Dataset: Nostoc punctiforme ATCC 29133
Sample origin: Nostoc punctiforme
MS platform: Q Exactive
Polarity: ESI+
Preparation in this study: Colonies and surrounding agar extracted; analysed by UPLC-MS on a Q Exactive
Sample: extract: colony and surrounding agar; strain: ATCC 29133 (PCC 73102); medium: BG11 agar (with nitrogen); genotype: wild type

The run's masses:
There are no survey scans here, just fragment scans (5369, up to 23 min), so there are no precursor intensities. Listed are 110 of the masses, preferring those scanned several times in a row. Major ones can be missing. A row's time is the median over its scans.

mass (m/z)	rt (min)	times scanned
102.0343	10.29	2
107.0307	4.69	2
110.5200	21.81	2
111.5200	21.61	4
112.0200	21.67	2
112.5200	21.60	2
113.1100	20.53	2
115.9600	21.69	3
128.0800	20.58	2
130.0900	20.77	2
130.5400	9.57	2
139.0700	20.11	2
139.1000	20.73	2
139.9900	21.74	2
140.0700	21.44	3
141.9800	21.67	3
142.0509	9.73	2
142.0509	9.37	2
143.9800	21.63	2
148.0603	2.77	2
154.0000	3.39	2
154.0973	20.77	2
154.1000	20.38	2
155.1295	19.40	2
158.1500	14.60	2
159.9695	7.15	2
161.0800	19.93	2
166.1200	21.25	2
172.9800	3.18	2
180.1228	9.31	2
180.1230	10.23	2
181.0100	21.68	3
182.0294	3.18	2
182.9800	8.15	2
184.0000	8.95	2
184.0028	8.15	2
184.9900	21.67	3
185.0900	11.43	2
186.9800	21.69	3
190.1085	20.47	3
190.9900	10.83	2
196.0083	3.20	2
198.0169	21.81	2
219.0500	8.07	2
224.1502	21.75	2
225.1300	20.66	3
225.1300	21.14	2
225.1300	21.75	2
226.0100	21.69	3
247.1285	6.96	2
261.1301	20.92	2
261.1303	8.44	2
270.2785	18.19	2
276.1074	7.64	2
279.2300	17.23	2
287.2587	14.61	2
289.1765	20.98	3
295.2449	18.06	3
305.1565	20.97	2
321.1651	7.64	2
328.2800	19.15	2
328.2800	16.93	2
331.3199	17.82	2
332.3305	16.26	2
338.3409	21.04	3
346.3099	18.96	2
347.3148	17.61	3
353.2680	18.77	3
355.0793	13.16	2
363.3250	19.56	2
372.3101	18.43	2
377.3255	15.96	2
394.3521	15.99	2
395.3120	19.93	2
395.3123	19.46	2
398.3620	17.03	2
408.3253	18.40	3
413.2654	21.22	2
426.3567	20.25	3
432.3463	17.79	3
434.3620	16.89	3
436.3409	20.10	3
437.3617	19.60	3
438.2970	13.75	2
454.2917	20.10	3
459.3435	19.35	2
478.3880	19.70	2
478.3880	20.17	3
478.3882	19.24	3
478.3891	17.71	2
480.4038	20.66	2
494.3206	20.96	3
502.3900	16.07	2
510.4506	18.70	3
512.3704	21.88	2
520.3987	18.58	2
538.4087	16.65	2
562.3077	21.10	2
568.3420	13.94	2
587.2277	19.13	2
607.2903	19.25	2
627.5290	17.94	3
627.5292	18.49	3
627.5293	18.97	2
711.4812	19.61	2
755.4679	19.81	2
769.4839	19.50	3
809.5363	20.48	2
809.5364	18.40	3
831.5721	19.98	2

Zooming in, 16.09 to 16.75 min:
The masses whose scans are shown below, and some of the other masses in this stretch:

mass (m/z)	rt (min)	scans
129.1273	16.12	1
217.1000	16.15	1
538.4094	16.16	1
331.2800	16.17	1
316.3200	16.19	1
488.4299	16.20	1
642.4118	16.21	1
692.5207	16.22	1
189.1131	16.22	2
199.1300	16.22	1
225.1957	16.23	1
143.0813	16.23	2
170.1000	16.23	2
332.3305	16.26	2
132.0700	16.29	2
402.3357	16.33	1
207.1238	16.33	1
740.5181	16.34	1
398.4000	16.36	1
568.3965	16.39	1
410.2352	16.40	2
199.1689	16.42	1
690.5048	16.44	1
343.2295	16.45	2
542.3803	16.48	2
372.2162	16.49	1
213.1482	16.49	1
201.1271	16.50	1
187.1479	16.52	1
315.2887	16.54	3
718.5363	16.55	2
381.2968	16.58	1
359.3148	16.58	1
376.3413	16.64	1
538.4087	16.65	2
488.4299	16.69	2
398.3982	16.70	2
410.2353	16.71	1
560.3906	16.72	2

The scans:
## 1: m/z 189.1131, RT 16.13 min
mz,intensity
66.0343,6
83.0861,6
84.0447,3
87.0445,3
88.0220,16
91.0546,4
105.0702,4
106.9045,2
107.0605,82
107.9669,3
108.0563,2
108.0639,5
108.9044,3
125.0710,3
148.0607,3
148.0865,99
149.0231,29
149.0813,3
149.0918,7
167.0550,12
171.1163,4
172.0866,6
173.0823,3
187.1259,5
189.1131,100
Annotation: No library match. No confident formula. Small ions: 107.0605 C6H7N2+, 83.0861 C6H11+, 66.0343 C4H4N+.

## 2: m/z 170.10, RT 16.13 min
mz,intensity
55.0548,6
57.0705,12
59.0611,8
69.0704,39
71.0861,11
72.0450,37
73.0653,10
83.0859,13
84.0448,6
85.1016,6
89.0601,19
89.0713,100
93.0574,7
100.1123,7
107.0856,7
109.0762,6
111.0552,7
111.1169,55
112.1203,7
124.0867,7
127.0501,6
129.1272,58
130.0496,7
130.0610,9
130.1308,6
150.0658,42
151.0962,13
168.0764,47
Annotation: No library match. No confident formula. Small ions: 111.1169 C8H15+, 89.0713 C3H9N2O+, 83.0859 C6H11+, 69.0704 C5H9+, 57.0705 C4H9+.

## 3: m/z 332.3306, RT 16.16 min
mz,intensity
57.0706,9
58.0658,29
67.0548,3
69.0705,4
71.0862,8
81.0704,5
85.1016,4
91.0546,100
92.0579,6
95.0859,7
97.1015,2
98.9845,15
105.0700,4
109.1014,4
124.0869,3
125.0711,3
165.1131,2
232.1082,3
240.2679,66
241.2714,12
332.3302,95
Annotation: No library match. No confident formula. Small ions: 95.0859 C7H11+, 91.0546 C7H7+, 71.0862 C5H11+.

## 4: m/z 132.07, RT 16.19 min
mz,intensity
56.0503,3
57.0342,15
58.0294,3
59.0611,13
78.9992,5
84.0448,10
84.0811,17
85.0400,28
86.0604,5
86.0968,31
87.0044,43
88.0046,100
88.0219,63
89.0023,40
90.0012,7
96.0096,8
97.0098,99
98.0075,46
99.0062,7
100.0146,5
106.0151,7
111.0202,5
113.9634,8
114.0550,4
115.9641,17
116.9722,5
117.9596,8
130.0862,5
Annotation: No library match. No confident formula. Small ions: 86.0968 C5H12N+, 84.0811 C5H10N+.

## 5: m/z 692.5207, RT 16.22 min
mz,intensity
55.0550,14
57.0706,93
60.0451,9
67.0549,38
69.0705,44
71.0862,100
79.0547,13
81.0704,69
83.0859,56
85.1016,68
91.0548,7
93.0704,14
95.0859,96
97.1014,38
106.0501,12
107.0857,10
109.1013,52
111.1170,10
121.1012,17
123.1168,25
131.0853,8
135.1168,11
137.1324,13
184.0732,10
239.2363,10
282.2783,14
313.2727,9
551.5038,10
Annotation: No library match. No confident formula. Small ions: 95.0859 C7H11+, 85.1016 C6H13+, 83.0859 C6H11+, 81.0704 C6H9+, 71.0862 C5H11+.

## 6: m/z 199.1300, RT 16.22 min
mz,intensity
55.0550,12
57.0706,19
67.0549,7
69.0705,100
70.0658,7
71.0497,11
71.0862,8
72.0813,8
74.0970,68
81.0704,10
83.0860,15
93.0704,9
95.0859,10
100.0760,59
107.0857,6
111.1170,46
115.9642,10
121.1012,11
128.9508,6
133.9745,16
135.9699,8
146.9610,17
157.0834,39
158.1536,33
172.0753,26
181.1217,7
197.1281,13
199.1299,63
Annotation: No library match. No confident formula. Small ions: 71.0862 C5H11+.

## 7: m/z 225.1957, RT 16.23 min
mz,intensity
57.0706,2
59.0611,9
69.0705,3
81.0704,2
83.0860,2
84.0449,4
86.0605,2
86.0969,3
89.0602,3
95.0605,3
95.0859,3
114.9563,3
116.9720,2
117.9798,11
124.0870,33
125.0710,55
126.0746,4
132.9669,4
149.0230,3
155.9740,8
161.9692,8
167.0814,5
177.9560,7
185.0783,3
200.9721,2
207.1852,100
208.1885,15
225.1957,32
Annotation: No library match. No confident formula. Small ions: 125.0710 C6H9N2O+.

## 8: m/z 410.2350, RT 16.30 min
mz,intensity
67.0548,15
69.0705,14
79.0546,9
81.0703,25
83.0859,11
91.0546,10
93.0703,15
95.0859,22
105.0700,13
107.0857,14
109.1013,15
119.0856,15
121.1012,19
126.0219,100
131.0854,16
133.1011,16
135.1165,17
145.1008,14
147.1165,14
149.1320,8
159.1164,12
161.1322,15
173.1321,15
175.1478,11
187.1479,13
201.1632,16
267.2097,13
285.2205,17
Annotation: Fragments: 126.0219 C2H8NO3S+, 95.0859 C7H11+, 81.0703 C6H9+. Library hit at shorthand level: FA 20:5 amide of taurine | C22H35NO4S | [M+H]+. The chain is known only by its carbons and double bonds. Belongs to N-acyl amide.

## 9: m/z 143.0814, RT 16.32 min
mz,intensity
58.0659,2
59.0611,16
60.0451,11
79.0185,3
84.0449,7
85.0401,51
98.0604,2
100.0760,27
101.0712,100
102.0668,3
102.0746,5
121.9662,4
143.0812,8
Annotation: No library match. No confident formula. Small ions: 101.0712 C4H9N2O+, 100.0760 C5H10NO+, 85.0401 C3H5N2O+, 84.0449 C4H6NO+.

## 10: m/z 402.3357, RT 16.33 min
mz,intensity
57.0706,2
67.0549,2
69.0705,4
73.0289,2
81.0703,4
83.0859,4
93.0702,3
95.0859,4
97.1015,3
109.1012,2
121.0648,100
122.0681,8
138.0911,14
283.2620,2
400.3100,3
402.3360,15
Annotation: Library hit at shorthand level: FA 18:1 amide of tyramine | C26H43NO2 | [M+H]+. Alternative with the same formula: *NCc1cccc(OC)c1 with * = one 18:1 acyl chain. Compound class: N-acyl amide.

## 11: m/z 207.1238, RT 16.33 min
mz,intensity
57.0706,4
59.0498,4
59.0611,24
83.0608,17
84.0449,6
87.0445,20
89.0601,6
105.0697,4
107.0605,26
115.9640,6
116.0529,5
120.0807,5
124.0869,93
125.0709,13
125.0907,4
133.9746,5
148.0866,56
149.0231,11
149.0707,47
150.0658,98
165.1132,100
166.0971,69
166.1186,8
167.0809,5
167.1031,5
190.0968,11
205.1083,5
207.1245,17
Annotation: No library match. No confident formula. Small ions: 124.0869 C6H10N3+, 107.0605 C6H7N2+, 87.0445 C4H7O2+, 83.0608 C4H7N2+, 59.0611 C2H7N2+.

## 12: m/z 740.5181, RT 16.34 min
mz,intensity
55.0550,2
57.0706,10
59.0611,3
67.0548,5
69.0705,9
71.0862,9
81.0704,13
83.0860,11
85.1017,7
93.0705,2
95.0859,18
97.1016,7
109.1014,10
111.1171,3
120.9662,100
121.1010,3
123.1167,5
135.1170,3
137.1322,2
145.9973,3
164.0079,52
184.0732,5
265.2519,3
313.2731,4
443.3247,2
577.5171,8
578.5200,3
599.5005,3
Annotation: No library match. No confident formula. Small ions: 109.1014 C8H13+, 95.0859 C7H11+, 83.0860 C6H11+, 81.0704 C6H9+, 71.0862 C5H11+.

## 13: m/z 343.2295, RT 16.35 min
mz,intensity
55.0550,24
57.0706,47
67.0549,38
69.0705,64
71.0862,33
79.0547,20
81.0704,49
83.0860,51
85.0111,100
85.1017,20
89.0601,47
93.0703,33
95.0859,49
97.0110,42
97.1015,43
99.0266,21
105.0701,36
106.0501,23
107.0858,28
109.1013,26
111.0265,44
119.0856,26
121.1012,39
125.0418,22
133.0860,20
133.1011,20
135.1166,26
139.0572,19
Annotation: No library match. No confident formula. Small ions: 95.0859 C7H11+, 89.0601 C4H9O2+, 83.0860 C6H11+, 81.0704 C6H9+, 69.0705 C5H9+.

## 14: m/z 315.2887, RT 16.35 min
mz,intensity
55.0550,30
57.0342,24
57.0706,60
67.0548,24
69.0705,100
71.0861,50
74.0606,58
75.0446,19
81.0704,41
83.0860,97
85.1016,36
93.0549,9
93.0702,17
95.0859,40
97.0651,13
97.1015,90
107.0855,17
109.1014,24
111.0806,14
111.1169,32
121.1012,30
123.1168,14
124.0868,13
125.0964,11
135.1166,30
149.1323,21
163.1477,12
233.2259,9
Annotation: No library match. No confident formula. Small ions: 97.1015 C7H13+, 83.0860 C6H11+, 74.0606 C3H8NO+, 71.0861 C5H11+, 69.0705 C5H9+.

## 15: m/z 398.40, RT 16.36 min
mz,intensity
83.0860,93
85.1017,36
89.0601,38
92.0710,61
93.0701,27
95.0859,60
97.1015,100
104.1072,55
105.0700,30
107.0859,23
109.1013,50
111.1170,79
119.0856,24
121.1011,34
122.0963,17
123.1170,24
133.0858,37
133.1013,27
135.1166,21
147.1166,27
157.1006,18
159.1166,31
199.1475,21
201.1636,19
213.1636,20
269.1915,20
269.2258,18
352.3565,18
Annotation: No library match. No confident formula. Small ions: 111.1170 C8H15+, 97.1015 C7H13+, 95.0859 C7H11+, 92.0710 C3H10NO2+, 83.0860 C6H11+.

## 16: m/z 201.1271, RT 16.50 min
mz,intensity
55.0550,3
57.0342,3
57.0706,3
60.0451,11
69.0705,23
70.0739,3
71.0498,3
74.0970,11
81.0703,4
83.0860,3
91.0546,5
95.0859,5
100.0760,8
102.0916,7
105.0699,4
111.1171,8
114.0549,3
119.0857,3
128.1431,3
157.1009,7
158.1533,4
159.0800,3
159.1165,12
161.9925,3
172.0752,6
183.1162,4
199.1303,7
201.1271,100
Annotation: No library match. No confident formula. Small ions: 111.1171 C8H15+, 105.0699 C8H9+, 95.0859 C7H11+, 91.0546 C7H7+, 69.0705 C5H9+.

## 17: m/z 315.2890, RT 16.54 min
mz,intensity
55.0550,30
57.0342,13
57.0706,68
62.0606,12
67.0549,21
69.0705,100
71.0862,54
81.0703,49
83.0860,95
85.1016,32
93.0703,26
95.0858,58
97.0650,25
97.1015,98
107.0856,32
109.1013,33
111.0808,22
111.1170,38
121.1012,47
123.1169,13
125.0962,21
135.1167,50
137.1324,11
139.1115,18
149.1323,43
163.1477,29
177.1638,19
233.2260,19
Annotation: Neutral formula C19H38O3 ([M+H]+); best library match Methyl 12-hydroxyoctadecanoate, SMILES CCCCCCC(O)CCCCCCCCCCC(=O)OC. In shorthand, FA 18:0;O methyl ester. Branching and double-bond position are not determined by this spectrum. Class: Fatty Acyls.

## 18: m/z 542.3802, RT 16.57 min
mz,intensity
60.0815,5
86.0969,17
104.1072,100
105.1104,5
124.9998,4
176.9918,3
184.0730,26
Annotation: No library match. No confident formula. Small ions: 104.1072 C5H14NO+, 86.0969 C5H12N+, 60.0815 C3H10N+.

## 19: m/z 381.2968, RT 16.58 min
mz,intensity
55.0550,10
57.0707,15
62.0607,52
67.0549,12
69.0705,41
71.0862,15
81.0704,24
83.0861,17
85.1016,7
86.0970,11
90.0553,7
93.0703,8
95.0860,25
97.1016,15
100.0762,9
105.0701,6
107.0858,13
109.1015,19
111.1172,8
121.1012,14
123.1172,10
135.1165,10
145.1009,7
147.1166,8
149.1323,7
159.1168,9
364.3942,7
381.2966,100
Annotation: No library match. No confident formula. Small ions: 109.1015 C8H13+, 95.0860 C7H11+, 81.0704 C6H9+, 69.0705 C5H9+, 62.0607 C2H8NO+.

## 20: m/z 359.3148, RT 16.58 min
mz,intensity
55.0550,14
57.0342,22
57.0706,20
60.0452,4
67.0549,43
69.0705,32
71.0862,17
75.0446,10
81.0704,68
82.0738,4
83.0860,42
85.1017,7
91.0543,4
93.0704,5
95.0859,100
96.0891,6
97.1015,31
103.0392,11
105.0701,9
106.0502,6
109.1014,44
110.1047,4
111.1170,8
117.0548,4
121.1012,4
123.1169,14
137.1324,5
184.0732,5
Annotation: [M+H]+ of C21H42O4. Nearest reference: MG 18:0; the fit is partial. Class: monoacylglycerol.

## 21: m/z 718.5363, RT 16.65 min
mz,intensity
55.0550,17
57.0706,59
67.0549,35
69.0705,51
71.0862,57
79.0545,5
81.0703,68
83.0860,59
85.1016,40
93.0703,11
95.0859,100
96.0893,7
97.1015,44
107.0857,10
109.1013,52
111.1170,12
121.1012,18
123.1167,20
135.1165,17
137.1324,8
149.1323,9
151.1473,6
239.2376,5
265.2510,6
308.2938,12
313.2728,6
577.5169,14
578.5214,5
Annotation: [M+H]+ of PE 34:1, C39H76NO8P; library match, given at the level the spectrum supports. Only the total of carbons and double bonds is known. Belongs to phosphatidylethanolamine.

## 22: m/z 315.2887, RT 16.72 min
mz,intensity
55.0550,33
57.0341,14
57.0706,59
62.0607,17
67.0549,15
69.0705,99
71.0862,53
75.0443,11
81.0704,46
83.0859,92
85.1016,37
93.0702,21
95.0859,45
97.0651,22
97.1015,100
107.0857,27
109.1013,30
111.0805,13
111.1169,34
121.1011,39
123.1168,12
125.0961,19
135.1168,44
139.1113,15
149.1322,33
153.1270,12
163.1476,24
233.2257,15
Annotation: Peaks explained: 97.1015 C7H13+, 69.0705 C5H9+. Methyl 12-hydroxyoctadecanoate, C19H38O3, [M+H]+, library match (level 2). SMILES CCCCCCC(O)CCCCCCCCCCC(=O)OC Chain isomers are possible. Class: Fatty Acyls.

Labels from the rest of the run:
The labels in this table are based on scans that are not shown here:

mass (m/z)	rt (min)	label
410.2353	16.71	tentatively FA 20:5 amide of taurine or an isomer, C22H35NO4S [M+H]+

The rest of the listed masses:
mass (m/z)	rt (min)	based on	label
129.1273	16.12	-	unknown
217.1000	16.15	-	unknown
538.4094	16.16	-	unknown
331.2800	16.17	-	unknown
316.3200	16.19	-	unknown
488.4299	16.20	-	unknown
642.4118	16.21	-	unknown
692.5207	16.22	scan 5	unknown
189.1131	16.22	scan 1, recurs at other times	unknown (perhaps background, or a peak's tail)
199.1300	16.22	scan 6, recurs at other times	unknown (perhaps background, or a peak's tail)
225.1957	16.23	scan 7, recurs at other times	unknown (perhaps background, or a peak's tail)
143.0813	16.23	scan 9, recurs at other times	unknown (perhaps background, or a peak's tail)
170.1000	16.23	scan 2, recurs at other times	unknown (perhaps background, or a peak's tail)
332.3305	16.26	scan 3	unknown
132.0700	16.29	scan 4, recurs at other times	unknown (perhaps background, or a peak's tail)
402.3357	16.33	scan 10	putatively FA 18:1 amide of tyramine or an isomer, C26H43NO2 [M+H]+
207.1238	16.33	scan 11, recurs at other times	unknown (perhaps background, or a peak's tail)
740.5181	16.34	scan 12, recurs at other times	unknown (perhaps background, or a peak's tail)
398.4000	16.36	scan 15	unknown
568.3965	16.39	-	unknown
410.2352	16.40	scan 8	putatively FA 20:5 amide of taurine, C22H35NO4S [M+H]+
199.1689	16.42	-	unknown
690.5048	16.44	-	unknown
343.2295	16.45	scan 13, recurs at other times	unknown (perhaps background, or a peak's tail)
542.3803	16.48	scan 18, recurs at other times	unknown (perhaps background, or a peak's tail)
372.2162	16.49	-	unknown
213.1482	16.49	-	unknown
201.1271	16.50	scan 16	unknown
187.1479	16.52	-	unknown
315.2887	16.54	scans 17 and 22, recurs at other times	putatively Methyl 12-hydroxyoctadecanoate or an isomer, C19H38O3 [M+H]+ (perhaps background, or a peak's tail)
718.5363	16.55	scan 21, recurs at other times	putatively PE 34:1, C39H76NO8P [M+H]+ (perhaps background, or a peak's tail)
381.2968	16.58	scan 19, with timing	probably [M+Na]+ of the molecule that gives 359.3148 (tentatively MG 18:0 or an isomer)
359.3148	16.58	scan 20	tentatively MG 18:0 or an isomer, C21H42O4 [M+H]+
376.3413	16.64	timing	probably [M+NH4]+ of the molecule that gives 359.3148 (tentatively MG 18:0 or an isomer)
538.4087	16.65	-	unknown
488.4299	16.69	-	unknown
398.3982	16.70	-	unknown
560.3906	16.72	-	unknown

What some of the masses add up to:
- At 16.58 min, 3 masses probably come from one molecule, tentatively MG 18:0 or an isomer (C21H42O4): 359.3148 [M+H]+, 381.2968 [M+Na]+ and 376.3413 [M+NH4]+.